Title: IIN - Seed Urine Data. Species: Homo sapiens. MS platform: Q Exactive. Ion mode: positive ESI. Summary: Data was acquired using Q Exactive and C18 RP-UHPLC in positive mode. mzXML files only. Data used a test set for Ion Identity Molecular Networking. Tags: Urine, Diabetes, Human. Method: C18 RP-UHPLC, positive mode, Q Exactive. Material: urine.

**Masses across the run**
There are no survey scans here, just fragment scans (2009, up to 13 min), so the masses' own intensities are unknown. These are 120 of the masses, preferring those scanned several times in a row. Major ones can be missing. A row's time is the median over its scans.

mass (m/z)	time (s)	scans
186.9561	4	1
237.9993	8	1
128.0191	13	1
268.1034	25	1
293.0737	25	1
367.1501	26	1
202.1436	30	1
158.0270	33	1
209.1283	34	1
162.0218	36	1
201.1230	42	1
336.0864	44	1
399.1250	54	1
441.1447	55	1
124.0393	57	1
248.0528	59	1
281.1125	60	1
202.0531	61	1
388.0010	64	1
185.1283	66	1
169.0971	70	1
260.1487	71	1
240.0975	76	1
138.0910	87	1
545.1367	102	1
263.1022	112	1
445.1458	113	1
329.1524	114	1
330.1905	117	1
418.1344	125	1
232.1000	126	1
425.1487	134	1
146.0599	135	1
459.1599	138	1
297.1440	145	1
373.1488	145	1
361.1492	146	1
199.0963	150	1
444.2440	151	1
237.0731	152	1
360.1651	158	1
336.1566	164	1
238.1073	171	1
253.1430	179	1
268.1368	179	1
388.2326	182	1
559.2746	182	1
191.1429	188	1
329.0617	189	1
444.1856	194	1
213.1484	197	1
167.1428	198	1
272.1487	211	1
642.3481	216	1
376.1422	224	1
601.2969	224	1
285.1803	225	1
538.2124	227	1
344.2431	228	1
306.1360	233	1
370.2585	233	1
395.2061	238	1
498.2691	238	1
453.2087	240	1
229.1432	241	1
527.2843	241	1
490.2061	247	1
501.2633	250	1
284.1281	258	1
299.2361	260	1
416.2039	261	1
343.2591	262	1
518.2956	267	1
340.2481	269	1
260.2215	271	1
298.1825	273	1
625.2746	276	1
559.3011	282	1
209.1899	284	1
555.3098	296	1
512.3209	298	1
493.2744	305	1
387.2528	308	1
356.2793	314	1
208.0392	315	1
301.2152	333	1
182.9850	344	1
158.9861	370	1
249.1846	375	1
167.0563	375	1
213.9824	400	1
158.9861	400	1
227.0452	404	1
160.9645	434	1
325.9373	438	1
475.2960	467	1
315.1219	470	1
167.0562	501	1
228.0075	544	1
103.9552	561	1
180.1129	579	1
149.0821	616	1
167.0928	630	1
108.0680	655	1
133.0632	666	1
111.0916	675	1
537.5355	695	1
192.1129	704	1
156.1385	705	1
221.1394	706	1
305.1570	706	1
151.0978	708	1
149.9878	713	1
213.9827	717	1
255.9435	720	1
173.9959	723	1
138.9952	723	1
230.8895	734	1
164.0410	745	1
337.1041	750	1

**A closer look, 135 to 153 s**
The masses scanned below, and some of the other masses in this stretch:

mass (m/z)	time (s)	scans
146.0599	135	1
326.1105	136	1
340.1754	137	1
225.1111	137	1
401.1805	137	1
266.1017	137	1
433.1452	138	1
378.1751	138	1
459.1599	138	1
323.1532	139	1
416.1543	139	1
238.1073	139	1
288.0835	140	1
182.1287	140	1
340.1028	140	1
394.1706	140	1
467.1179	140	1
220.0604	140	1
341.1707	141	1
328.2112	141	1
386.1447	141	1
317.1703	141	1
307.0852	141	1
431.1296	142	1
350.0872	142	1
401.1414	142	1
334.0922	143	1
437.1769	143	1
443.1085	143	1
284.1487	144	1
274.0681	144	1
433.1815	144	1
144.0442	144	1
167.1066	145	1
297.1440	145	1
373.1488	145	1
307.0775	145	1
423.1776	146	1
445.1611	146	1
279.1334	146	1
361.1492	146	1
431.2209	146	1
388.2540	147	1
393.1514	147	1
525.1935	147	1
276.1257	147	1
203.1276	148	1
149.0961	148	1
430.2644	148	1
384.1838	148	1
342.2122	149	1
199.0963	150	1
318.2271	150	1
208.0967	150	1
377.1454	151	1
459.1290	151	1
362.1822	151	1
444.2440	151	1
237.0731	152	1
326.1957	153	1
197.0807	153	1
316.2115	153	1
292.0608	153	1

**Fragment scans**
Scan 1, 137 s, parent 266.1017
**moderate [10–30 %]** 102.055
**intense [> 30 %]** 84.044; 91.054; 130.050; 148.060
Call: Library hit: N-Phenylacetylglutamic acid; C13H15NO5; [M+H]+; O=C(O)CCC(NC(=O)Cc1ccccc1)C(=O)O.
Peak assignments:
148.060 = C5H10NO4+ loss of C8H6O
130.050 = C5H8NO3+ loss of C8H8O2
102.055 = C4H8NO2+ loss of C9H8O3
91.054 = C7H7+ benzyl/tropylium
84.044 = C4H6NO+ loss of C9H10O4

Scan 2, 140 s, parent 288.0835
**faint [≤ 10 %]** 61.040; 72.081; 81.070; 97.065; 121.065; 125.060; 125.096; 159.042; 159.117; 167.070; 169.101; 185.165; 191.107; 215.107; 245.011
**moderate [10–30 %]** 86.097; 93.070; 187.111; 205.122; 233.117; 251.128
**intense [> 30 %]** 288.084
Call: Comes out with scan 1, and together they fit one molecule, C13H15NO5, as [M+H]+ there and [M+Na]+ here. That would make the ion C13H15NNaO5+.
Peak assignments:
288.084 = C13H15NNaO5+ precursor
191.107 = C12H15O2+ loss of CNNaO3
167.070 = C9H11O3+ loss of C4H4NNaO2
159.042 = C8H8NaO2+ loss of C5H7NO3
125.096 = C8H13O+ loss of C5H2NNaO4
125.060 = C7H9O2+ loss of C6H6NNaO3
121.065 = C8H9O+ loss of C5H6NNaO4
97.065 = C6H9O+ loss of C7H6NNaO4
93.070 = C7H9+ loss of C6H6NNaO5
86.097 = C5H12N+
81.070 = C6H9+
72.081 = C4H10N+

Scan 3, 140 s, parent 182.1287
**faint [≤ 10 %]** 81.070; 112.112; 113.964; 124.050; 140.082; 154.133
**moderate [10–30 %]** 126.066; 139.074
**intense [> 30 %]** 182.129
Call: Likely formula C9H15N3O ([M+H]+, ion C9H16N3O+). (p = 0.89).
Peak assignments:
182.129 = C9H16N3O+ precursor
154.133 = C8H16N3+ loss of CO
140.082 = C6H10N3O+ loss of C3H6
139.074 = C6H9N3O+•
126.066 = C5H8N3O+ loss of C4H8
124.050 = C5H6N3O+ loss of C4H10
112.112 = C7H14N+ loss of C2H2N2O
81.070 = C6H9+ loss of C3H7N3O

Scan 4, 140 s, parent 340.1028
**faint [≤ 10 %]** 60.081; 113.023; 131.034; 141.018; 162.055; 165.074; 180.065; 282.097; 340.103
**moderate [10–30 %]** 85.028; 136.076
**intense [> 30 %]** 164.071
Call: Likely formula C15H17NO8 ([M+H]+, ion C15H18NO8+). (p = 0.76). Likely class: Organooxygen compounds.
Structure candidates for C15H17NO8 [M+H]+, most likely first:
C=CC(=O)Nc1ccc(OC2OC(C(=O)O)C(O)C(O)C2O)cc1 (5%)
6-Hydroxy-5-methoxyindole glucuronide, COc1cc2cc[nH]c2cc1OC1OC(C(=O)O)C(O)C(O)C1O (5%)
5-Hydroxy-6-methoxyindole glucuronide, COc1cc2[nH]ccc2cc1OC1OC(C(=O)O)C(O)C(O)C1O (4%)
other (86%)
Peak assignments:
340.103 = C15H18NO8+ precursor
282.097 = C13H16NO6+ loss of C2H2O2
180.065 = C9H10NO3+ loss of C6H8O5
164.071 = C9H10NO2+ loss of C6H8O6
162.055 = C9H8NO2+ loss of C6H10O6
141.018 = C6H5O4+ loss of C9H13NO4
136.076 = C8H10NO+
131.034 = C5H7O4+
113.023 = C5H5O3+
85.028 = C4H5O2+
60.081 = C3H10N+

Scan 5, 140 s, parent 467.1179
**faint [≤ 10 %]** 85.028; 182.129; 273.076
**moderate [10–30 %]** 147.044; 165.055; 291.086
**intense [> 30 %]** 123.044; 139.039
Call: [M+H]+ of C21H22O12; a weak lead is Epicatechin-7-glucuronide, O=C(O)C1OC(Oc2cc(O)c3c(c2)OC(c2ccc(O)c(O)c2)C(O)C3)C(O)C(O)C1O or something close to it. (p = 0.51).
Peak assignments:
291.086 = C15H15O6+ loss of C6H8O6
273.076 = C15H13O5+ loss of C6H10O7
165.055 = C9H9O3+
147.044 = C9H7O2+
139.039 = C7H7O3+
123.044 = C7H7O2+
85.028 = C4H5O2+

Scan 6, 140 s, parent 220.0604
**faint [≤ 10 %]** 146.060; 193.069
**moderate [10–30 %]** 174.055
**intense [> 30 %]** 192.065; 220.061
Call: Tentatively 4-hydroxy-8-methoxyquinoline-2-carboxylic acid, COc1cccc2c(O)cc(C(=O)O)nc12 (C11H9NO4, [M+H]+). (p = 0.56).
Structure candidates for C11H9NO4 [M+H]+, most likely first:
4-hydroxy-8-methoxyquinoline-2-carboxylic acid, COc1cccc2c(O)cc(C(=O)O)nc12 (56%)
other (44%)
Peak assignments:
220.061 = C11H10NO4+ precursor
192.065 = C10H10NO3+ loss of CO
174.055 = C10H8NO2+ loss of CH2O2
146.060 = C9H8NO+ loss of C2H2O3

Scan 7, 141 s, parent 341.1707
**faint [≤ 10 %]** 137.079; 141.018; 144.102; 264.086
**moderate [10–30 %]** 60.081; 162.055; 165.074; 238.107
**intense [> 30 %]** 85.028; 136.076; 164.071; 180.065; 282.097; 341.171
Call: Best ion formula, uncertain: C16H25N2O6+. (p = 0.66).
Peak assignments:
341.171 = C16H25N2O6+ precursor
282.097 = C13H16NO6+ loss of C3H9N
264.086 = C13H14NO5+
238.107 = C12H16NO4+ loss of C4H9NO2
180.065 = C9H10NO3+ loss of C7H15NO3
164.071 = C9H10NO2+ loss of C7H15NO4
162.055 = C9H8NO2+ loss of C7H17NO4
144.102 = C7H14NO2+ loss of C9H11NO4
141.018 = C6H5O4+
136.076 = C8H10NO+
85.028 = C4H5O2+
60.081 = C3H10N+

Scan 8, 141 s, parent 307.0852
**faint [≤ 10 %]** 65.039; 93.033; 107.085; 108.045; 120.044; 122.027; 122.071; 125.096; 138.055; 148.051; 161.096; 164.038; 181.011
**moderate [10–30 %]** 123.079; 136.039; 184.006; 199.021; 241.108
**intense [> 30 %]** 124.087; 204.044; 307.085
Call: [M+H]+ of C13H14N4O3S, probably Cc1cc(C)nc(NS(=O)(=O)c2ccc(NC=O)cc2)n1. (p = 0.71). Likely class: Benzene and substituted derivatives.
Structure candidates for C13H14N4O3S [M+H]+, most likely first:
Cc1cc(C)nc(NS(=O)(=O)c2ccc(NC=O)cc2)n1 (71%)
other (29%)
Peak assignments:
307.085 = C13H15N4O3S+ precursor
241.108 = C13H13N4O+ loss of H2O2S
204.044 = C6H10N3O3S+ loss of C7H5N
184.006 = C7H6NO3S+ loss of C6H9N3
164.038 = C5H10NO3S+ loss of C8H5N3
161.096 = C11H13O+ loss of C2H2N4O2S
148.051 = C7H6N3O+ loss of C6H9NO2S
138.055 = C7H8NO2+ loss of C6H7N3OS
136.039 = C7H6NO2+ loss of C6H9N3OS
124.087 = C6H10N3+ loss of C7H5NO3S
123.079 = C6H9N3+•
122.071 = C6H8N3+ loss of C7H7NO3S
122.027 = C3H8NO2S+ loss of C10H7N3O
120.044 = C7H6NO+ loss of C6H9N3O2S
108.045 = C6H6NO+ loss of C7H9N3O2S
107.085 = C8H11+ loss of C5H4N4O3S
93.033 = C6H5O+
65.039 = C5H5+

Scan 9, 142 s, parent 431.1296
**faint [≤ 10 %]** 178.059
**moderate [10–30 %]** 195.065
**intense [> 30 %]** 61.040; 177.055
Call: Candidate ion formulas, none certain: C17H23N2O11+ 0.65. The first would be C17H22N2O11 as [M+H]+. Under C17H23N2O11+: fragment formulas: 195.065 C10H11O4+, 177.055 C10H9O3+. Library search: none.

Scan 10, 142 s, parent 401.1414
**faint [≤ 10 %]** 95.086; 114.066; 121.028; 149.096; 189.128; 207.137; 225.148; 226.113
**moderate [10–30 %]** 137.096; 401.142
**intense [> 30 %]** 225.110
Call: Likely formula C16H26O10 ([M+Na]+, ion C16H26NaO10+). This ion alone may not settle the call. (p = 0.84).
Peak assignments:
401.142 = C16H26NaO10+ precursor
225.148 = C13H21O3+ loss of C3H5NaO7
225.110 = C10H18NaO4+ loss of C6H8O6
207.137 = C13H19O2+ loss of C3H7NaO8
189.128 = C13H17O+
149.096 = C10H13O+
137.096 = C9H13O+
121.028 = C7H5O2+
95.086 = C7H11+

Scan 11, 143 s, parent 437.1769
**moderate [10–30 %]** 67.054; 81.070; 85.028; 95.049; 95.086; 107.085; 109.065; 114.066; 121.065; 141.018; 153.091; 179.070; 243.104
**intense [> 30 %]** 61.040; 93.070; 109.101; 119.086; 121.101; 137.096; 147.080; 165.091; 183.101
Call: Candidate ion formulas, none certain: C17H29N2O11+ 0.60; C18H33N2O6S2+ 0.08. The first would be C17H28N2O11 as [M+H]+. Under C17H29N2O11+: assigned product ions: 183.101 C10H15O3+, 179.070 C10H11O3+, 165.091 C10H13O2+, 153.091 C9H13O2+, 147.080 C10H11O+, 141.018 C6H5O4+, 137.096 C9H13O+, 121.101 C9H13+, 121.065 C8H9O+, 119.086 C9H11+, 109.101 C8H13+, 109.065 C7H9O+, 107.085 C8H11+, 95.086 C7H11+, 95.049 C6H7O+, 93.070 C7H9+, 85.028 C4H5O2+, 81.070 C6H9+, 67.054 C5H7+. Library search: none.

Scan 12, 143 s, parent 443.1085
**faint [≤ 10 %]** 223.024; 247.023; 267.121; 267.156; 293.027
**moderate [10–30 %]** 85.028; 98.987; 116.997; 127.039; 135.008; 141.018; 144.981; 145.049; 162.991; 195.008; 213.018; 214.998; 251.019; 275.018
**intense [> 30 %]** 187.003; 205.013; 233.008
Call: Fragments with one fitting formula: 127.039 C6H7O3+, 85.028 C4H5O2+. Candidate ion formulas, none certain: C13H25N4O9P2+ 0.10. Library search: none.

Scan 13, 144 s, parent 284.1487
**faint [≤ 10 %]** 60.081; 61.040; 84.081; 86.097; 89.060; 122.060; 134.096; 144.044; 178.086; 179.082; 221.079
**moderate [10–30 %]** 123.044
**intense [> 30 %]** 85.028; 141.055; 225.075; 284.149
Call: Best ion formula, uncertain: C14H22NO5+. The call may need more than this one scan. (p = 0.51).
Peak assignments:
284.149 = C14H22NO5+ precursor
225.075 = C11H13O5+ loss of C3H9N
178.086 = C10H12NO2+ loss of C4H10O3
144.044 = C9H6NO+
141.055 = C7H9O3+ loss of C7H13NO2
134.096 = C9H12N+ loss of C5H10O5
123.044 = C7H7O2+ loss of C7H15NO3
122.060 = C7H8NO+ loss of C7H14O4
89.060 = C4H9O2+ loss of C10H13NO3
86.097 = C5H12N+ loss of C9H10O5
85.028 = C4H5O2+ loss of C10H17NO3
84.081 = C5H10N+
60.081 = C3H10N+

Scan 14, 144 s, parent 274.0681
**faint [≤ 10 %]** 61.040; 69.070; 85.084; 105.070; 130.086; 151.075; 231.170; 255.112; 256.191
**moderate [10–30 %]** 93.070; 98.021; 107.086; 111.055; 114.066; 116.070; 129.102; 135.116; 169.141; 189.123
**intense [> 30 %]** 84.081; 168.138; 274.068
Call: Best ion formula, uncertain: C12H13NNaO5+.

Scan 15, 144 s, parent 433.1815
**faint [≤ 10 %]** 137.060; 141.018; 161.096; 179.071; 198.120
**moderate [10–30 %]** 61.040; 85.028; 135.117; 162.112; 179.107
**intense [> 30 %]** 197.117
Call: Candidate ion formulas, none certain: C18H29N2O10+ 0.59. Under C18H29N2O10+: peaks explained: 197.117 C11H17O3+, 179.107 C11H15O2+, 162.112 C7H16NO3+, 161.096 C11H13O+, 141.018 C6H5O4+, 137.060 C8H9O2+, 135.117 C10H15+, 85.028 C4H5O2+. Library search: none.

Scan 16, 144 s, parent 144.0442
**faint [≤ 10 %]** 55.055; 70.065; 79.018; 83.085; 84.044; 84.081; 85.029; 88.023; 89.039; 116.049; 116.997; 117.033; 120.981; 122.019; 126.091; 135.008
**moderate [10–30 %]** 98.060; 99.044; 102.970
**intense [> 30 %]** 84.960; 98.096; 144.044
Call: Best ion formula, uncertain: C9H6NO+. A better scan would help confirm this.

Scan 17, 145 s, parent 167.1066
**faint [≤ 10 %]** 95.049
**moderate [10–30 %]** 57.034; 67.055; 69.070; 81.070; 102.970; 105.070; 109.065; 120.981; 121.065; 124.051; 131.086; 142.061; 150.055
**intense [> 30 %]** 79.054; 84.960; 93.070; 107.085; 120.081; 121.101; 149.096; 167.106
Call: Precursor loses H2O to 149.096, CH2O2 to 121.101, C2H6O to 121.065, C2H4O2 to 107.085. Candidate ion formulas, none certain: C10H15O2+ 0.87. Under C10H15O2+: fragment formulas: 149.096 C10H13O+, 131.086 C10H11+, 121.101 C9H13+, 121.065 C8H9O+, 109.065 C7H9O+, 107.085 C8H11+, 105.070 C8H9+, 95.049 C6H7O+, 93.070 C7H9+, 81.070 C6H9+, 79.054 C6H7+, 69.070 C5H9+, 67.055 C5H7+, 57.034 C3H5O+. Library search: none.

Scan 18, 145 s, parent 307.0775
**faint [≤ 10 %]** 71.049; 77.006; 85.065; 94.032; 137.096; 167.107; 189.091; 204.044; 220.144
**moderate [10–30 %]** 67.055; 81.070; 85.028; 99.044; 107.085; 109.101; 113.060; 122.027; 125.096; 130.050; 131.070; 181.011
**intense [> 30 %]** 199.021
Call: Likely formula C13H16O7 ([M+Na]+, ion C13H16NaO7+). A better scan would help confirm this. (p = 0.71).
Structure candidates for C13H16O7 [M+Na]+, most likely first:
P-cresol glucuronide, Cc1ccc(OC2OC(C(=O)O)C(O)C(O)C2O)cc1 (12%)
other (88%)
Peak assignments:
199.021 = C6H8NaO6+ loss of C7H8O
189.091 = C12H13O2+ loss of CH3NaO5
181.011 = C6H6NaO5+ loss of C7H10O2
167.107 = C10H15O2+ loss of C3HNaO5
137.096 = C9H13O+ loss of C4H3NaO6
131.070 = C6H11O3+ loss of C7H5NaO4
125.096 = C8H13O+ loss of C5H3NaO6
113.060 = C6H9O2+ loss of C7H7NaO5
109.101 = C8H13+ loss of C5H3NaO7
107.085 = C8H11+ loss of C5H5NaO7
99.044 = C5H7O2+
85.065 = C5H9O+
85.028 = C4H5O2+
81.070 = C6H9+
71.049 = C4H7O+
67.055 = C5H7+

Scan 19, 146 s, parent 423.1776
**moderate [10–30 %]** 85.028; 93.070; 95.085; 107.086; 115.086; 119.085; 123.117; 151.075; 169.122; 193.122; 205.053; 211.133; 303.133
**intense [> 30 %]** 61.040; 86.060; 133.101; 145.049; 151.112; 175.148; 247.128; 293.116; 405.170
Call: Tentatively CC(C)(CO)C(O)C(=O)NCCC(=O)NCCSC(=O)CC(O)CCC(=O)O (C17H30N2O8S, [M+H]+). A better scan would help confirm this. (p = 0.56).
Structure candidates for C17H30N2O8S [M+H]+, most likely first:
CC(C)(CO)C(O)C(=O)NCCC(=O)NCCSC(=O)CC(O)CCC(=O)O (56%)
other (44%)
Peak assignments:
405.170 = C17H29N2O7S+ loss of H2O
303.133 = C16H19N2O4+
293.116 = C11H21N2O5S+ loss of C6H10O3
247.128 = C10H19N2O5+ loss of C7H12O3S
211.133 = C12H19O3+
205.053 = C8H13O4S+
193.122 = C12H17O2+
175.148 = C13H19+
169.122 = C10H17O2+
151.112 = C10H15O+
151.075 = C9H11O2+
145.049 = C6H9O4+
133.101 = C10H13+
123.117 = C9H15+
119.085 = C9H11+
115.086 = C5H11N2O+
107.086 = C8H11+
95.085 = C7H11+
93.070 = C7H9+
86.060 = C4H8NO+
85.028 = C4H5O2+

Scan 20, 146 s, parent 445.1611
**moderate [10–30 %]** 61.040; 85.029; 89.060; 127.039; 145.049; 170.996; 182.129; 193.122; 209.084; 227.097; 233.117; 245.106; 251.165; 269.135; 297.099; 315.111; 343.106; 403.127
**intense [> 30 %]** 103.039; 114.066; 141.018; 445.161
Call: Comes out with scan 19, and together they fit one molecule, C17H30N2O8S, as [M+H]+ there and [M+Na]+ here. Tentatively CC(C)(CO)C(O)C(=O)NCCC(=O)NCCSC(=O)CC(O)CCC(=O)O (C17H30N2O8S, [M+Na]+). This ion alone may not settle the call. (p = 0.54).
Peak assignments:
445.161 = C17H30N2NaO8S+ precursor
315.111 = C11H23O8S+ loss of C6H7N2Na
297.099 = C11H21O7S+ loss of C6H9N2NaO
251.165 = C15H23O3+ loss of C2H7N2NaO5S
233.117 = C14H17O3+
227.097 = C11H17NO2S+•
209.084 = C8H17O4S+
193.122 = C12H17O2+
170.996 = C3H7O6S+
145.049 = C6H9O4+
141.018 = C6H5O4+
127.039 = C6H7O3+
103.039 = C4H7O3+
89.060 = C4H9O2+
85.029 = C4H5O2+

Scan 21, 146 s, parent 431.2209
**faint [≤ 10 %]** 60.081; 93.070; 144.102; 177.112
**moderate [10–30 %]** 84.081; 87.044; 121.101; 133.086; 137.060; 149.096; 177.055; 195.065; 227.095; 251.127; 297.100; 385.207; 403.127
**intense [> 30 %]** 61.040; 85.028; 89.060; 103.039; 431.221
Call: Fragments with one fitting formula: 149.096 C10H13O+, 144.102 C7H14NO2+, 133.086 C6H13O3+, 121.101 C9H13+, 103.039 C4H7O3+, 93.070 C7H9+, 89.060 C4H9O2+, 87.044 C4H7O2+, 85.028 C4H5O2+, 84.081 C5H10N+, 60.081 C3H10N+. Candidate ion formulas, none certain: C20H35N2O6S+ 0.17. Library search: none.

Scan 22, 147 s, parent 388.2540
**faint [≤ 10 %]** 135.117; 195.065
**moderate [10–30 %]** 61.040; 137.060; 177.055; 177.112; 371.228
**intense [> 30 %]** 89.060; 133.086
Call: [M+NH4]+ of C16H34O9, probably Octaethylene glycol, OCCOCCOCCOCCOCCOCCOCCOCCO. (p = 0.87).
Structure candidates for C16H34O9 [M+NH4]+, most likely first:
Octaethylene glycol, OCCOCCOCCOCCOCCOCCOCCOCCO (87%)
other (13%)
Peak assignments:
371.228 = C16H35O9+ loss of NH3
195.065 = C10H11O4+
177.112 = C8H17O4+
177.055 = C10H9O3+
137.060 = C8H9O2+
135.117 = C10H15+
133.086 = C6H13O3+
89.060 = C4H9O2+

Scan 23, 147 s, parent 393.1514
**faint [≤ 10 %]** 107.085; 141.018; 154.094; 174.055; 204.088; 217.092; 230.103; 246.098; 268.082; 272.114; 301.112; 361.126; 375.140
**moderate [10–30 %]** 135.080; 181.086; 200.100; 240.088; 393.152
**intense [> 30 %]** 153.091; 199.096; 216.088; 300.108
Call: Tentatively COC(=O)NC(C(=O)OC)C(O)Cc1c(C)nc2n(C)c3nc[nH]c3c(=O)n12 (C16H20N6O6, [M+H]+). A better scan would help confirm this. (p = 0.60).
Structure candidates for C16H20N6O6 [M+H]+, most likely first:
COC(=O)NC(C(=O)OC)C(O)Cc1c(C)nc2n(C)c3nc[nH]c3c(=O)n12 (60%)
other (40%)
Peak assignments:
393.152 = C16H21N6O6+ precursor
375.140 = C16H19N6O5+ loss of H2O
361.126 = C15H17N6O5+ loss of CH4O
300.108 = C14H14N5O3+ loss of C2H7NO3
246.098 = C11H12N5O2+ loss of C5H9NO4
240.088 = C12H10N5O+ loss of C4H11NO5
230.103 = C11H12N5O+ loss of C5H9NO5
216.088 = C10H10N5O+ loss of C6H11NO5
204.088 = C9H10N5O+ loss of C7H11NO5
199.096 = C10H15O4+ loss of C6H6N6O2
181.086 = C10H13O3+
174.055 = C10H8NO2+
153.091 = C9H13O2+
141.018 = C6H5O4+
135.080 = C9H11O+
107.085 = C8H11+

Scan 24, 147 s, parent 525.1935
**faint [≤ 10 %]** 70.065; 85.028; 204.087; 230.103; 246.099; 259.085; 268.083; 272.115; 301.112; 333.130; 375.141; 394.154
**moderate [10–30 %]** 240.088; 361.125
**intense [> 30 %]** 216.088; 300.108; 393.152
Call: Tentatively COC(=O)NC(C(=O)OC)C(O)Cc1c(C)nc2n(C)c3c(ncn3C3OC(CO)C(O)C3O)c(=O)n12 (C21H28N6O10, [M+H]+). (p = 0.59).
Structure candidates for C21H28N6O10 [M+H]+, most likely first:
COC(=O)NC(C(=O)OC)C(O)Cc1c(C)nc2n(C)c3c(ncn3C3OC(CO)C(O)C3O)c(=O)n12 (59%)
other (41%)
Peak assignments:
393.152 = C16H21N6O6+ loss of C5H8O4
272.115 = C13H14N5O2+
246.099 = C11H12N5O2+
240.088 = C12H10N5O+
216.088 = C10H10N5O+
85.028 = C4H5O2+
70.065 = C4H8N+

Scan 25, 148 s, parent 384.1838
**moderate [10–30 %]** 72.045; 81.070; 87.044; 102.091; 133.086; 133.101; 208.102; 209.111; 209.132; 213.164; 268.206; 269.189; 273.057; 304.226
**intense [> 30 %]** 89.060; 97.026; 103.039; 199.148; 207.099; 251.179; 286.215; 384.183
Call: Best ion formula, uncertain: C19H30NO5S+. (p = 0.67).
Structure candidates for C19H29NO5S [M+H]+, most likely first:
CC12CCC3C(C(O)C=C4CC(OS(N)(=O)=O)CCC43C)C1CCC2=O (26%)
other (74%)
Peak assignments:
384.183 = C19H30NO5S+ precursor
304.226 = C19H30NO2+ loss of SO3
286.215 = C19H28NO+ loss of H2O4S
213.164 = C16H21+ loss of C3H9NO5S
209.132 = C16H17+
199.148 = C15H19+ loss of C4H11NO5S
133.101 = C10H13+
103.039 = C4H7O3+
102.091 = C5H12NO+
87.044 = C4H7O2+
81.070 = C6H9+
72.045 = C3H6NO+

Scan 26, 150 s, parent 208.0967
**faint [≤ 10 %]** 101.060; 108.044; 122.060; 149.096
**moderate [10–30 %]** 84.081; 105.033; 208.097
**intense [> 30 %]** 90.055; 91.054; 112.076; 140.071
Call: [M+H]+ of C11H13NO3, probably 1-[2-(furan-2-yl)-2-oxoethyl]piperidin-2-one, O=C(CN1CCCCC1=O)c1ccco1. (p = 0.72).
Structure candidates for C11H13NO3 [M+H]+, most likely first:
1-[2-(furan-2-yl)-2-oxoethyl]piperidin-2-one, O=C(CN1CCCCC1=O)c1ccco1 (72%)
1-[2-(furan-2-yl)-2-oxoethyl]-4-methylpyrrolidin-2-one, CC1CC(=O)N(CC(=O)c2ccco2)C1 (4%)
other (24%)
Peak assignments:
208.097 = C11H14NO3+ precursor
149.096 = C10H13O+ loss of CHNO2
140.071 = C7H10NO2+ loss of C4H4O
122.060 = C7H8NO+ loss of C4H6O2
112.076 = C6H10NO+ loss of C5H4O2
108.044 = C6H6NO+ loss of C5H8O2
105.033 = C7H5O+ loss of C4H9NO2
101.060 = C5H9O2+ loss of C6H5NO
91.054 = C7H7+ loss of C4H7NO3
90.055 = C3H8NO2+ loss of C8H6O
84.081 = C5H10N+ tetrahydropyridinium (piperidine type)

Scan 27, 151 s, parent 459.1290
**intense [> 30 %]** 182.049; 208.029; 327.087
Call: [M+H]+ of C16H22N6O8S, probably CSc1nc(NC(=O)NC(C(=O)O)C(C)O)c2ncn(C3OC(CO)C(O)C3O)c2n1. (p = 0.74). Likely class: Purine nucleosides.
Structure candidates for C16H22N6O8S [M+H]+, most likely first:
CSc1nc(NC(=O)NC(C(=O)O)C(C)O)c2ncn(C3OC(CO)C(O)C3O)c2n1 (74%)
other (26%)
Peak assignments:
327.087 = C11H15N6O4S+ loss of C5H8O4
208.029 = C7H6N5OS+
182.049 = C6H8N5S+

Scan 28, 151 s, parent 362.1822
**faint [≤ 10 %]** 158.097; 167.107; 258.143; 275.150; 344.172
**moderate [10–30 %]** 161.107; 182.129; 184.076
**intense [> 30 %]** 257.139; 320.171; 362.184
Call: Precursor loses C2H2O to 320.171. Candidate ion formulas, none certain: C17H24N5O4+ 0.85. The first would be C17H23N5O4 as [M+H]+. Under C17H24N5O4+: peaks explained: 344.172 C17H22N5O3+, 320.171 C15H22N5O3+, 275.150 C14H19N4O2+, 257.139 C14H17N4O+, 184.076 C12H10NO+, 182.129 C9H16N3O+, 167.107 C10H15O2+, 161.107 C10H13N2+, 158.097 C11H12N+. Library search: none.

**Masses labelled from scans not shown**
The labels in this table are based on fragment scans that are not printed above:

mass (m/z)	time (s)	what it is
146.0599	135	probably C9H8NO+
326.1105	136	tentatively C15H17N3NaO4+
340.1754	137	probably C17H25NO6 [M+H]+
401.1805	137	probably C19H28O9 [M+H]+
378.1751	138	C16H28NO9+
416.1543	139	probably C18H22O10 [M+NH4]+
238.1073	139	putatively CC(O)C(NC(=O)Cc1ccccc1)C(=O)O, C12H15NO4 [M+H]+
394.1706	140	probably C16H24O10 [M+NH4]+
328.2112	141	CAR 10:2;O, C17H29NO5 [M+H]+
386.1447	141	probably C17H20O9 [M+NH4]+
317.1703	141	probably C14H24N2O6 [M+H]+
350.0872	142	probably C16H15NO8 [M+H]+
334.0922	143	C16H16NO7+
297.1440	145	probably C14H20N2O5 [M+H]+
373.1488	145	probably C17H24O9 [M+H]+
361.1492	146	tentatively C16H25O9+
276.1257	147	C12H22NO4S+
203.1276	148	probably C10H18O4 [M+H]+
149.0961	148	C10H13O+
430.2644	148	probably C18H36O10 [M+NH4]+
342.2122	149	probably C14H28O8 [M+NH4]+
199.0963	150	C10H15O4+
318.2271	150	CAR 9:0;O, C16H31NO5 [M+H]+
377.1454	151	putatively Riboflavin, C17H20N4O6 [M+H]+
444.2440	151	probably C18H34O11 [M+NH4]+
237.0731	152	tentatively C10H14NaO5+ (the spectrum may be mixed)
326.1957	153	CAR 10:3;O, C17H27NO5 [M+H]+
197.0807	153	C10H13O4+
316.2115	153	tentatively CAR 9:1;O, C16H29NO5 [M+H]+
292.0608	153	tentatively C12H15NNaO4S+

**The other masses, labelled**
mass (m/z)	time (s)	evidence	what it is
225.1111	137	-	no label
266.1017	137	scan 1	putatively N-Phenylacetylglutamic acid, C13H15NO5 [M+H]+
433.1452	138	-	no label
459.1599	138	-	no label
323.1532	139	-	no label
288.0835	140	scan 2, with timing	probably [M+Na]+ of the molecule that gives 266.1017 (putatively N-Phenylacetylglutamic acid)
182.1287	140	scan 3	probably C9H15N3O [M+H]+
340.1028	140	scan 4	probably C15H17NO8 [M+H]+
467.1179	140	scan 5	tentatively Epicatechin-7-glucuronide or an isomer, C21H22O12 [M+H]+
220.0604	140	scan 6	tentatively 4-hydroxy-8-methoxyquinoline-2-carboxylic acid, C11H9NO4 [M+H]+
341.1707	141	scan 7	tentatively C16H25N2O6+
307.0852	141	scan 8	likely Cc1cc(C)nc(NS(=O)(=O)c2ccc(NC=O)cc2)n1, C13H14N4O3S [M+H]+
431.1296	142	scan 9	no label
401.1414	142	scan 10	probably C16H26O10 [M+Na]+
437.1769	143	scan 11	no label
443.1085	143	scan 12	no label
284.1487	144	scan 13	tentatively C14H22NO5+
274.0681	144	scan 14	tentatively C12H13NNaO5+
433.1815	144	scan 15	no label
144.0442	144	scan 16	tentatively C9H6NO+
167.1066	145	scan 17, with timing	probably [M+H-2H2O]+ of the molecule that gives 203.1276 (C10H18O4)
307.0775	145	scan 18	probably C13H16O7 [M+Na]+
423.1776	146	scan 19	tentatively CC(C)(CO)C(O)C(=O)NCCC(=O)NCCSC(=O)CC(O)CCC(=O)O, C17H30N2O8S [M+H]+
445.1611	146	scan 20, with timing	probably [M+Na]+ of the molecule that gives 423.1776 (C17H30N2O8S)
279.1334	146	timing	probably [M+H-H2O]+ of the molecule that gives 297.1440 (C14H20N2O5)
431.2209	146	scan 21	no label
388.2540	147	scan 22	likely Octaethylene glycol, C16H34O9 [M+NH4]+, usually a lab contaminant
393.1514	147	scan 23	tentatively COC(=O)NC(C(=O)OC)C(O)Cc1c(C)nc2n(C)c3nc[nH]c3c(=O)n12, C16H20N6O6 [M+H]+
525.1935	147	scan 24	tentatively COC(=O)NC(C(=O)OC)C(O)Cc1c(C)nc2n(C)c3c(ncn3C3OC(CO)C(O)C3O)c(=O)n12, C21H28N6O10 [M+H]+
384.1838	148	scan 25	tentatively C19H30NO5S+
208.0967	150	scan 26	likely 1-[2-(furan-2-yl)-2-oxoethyl]piperidin-2-one, C11H13NO3 [M+H]+
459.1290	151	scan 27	likely CSc1nc(NC(=O)NC(C(=O)O)C(C)O)c2ncn(C3OC(CO)C(O)C3O)c2n1, C16H22N6O8S [M+H]+
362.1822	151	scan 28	no label

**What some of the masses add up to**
- At 137 s, 2 masses probably come from one molecule, putatively N-Phenylacetylglutamic acid (C13H15NO5): 266.1017 [M+H]+ and 288.0835 [M+Na]+.
- At 145 s, 2 masses probably come from one molecule, C14H20N2O5: 297.1440 [M+H]+ and 279.1334 [M+H-H2O]+.
- At 146 s, 2 masses probably come from one molecule, tentatively CC(C)(CO)C(O)C(=O)NCCC(=O)NCCSC(=O)CC(O)CCC(=O)O (C17H30N2O8S): 423.1776 [M+H]+ and 445.1611 [M+Na]+.
- At 148 s, 2 masses probably come from one molecule, C10H18O4: 203.1276 [M+H]+ and 167.1066 [M+H-2H2O]+.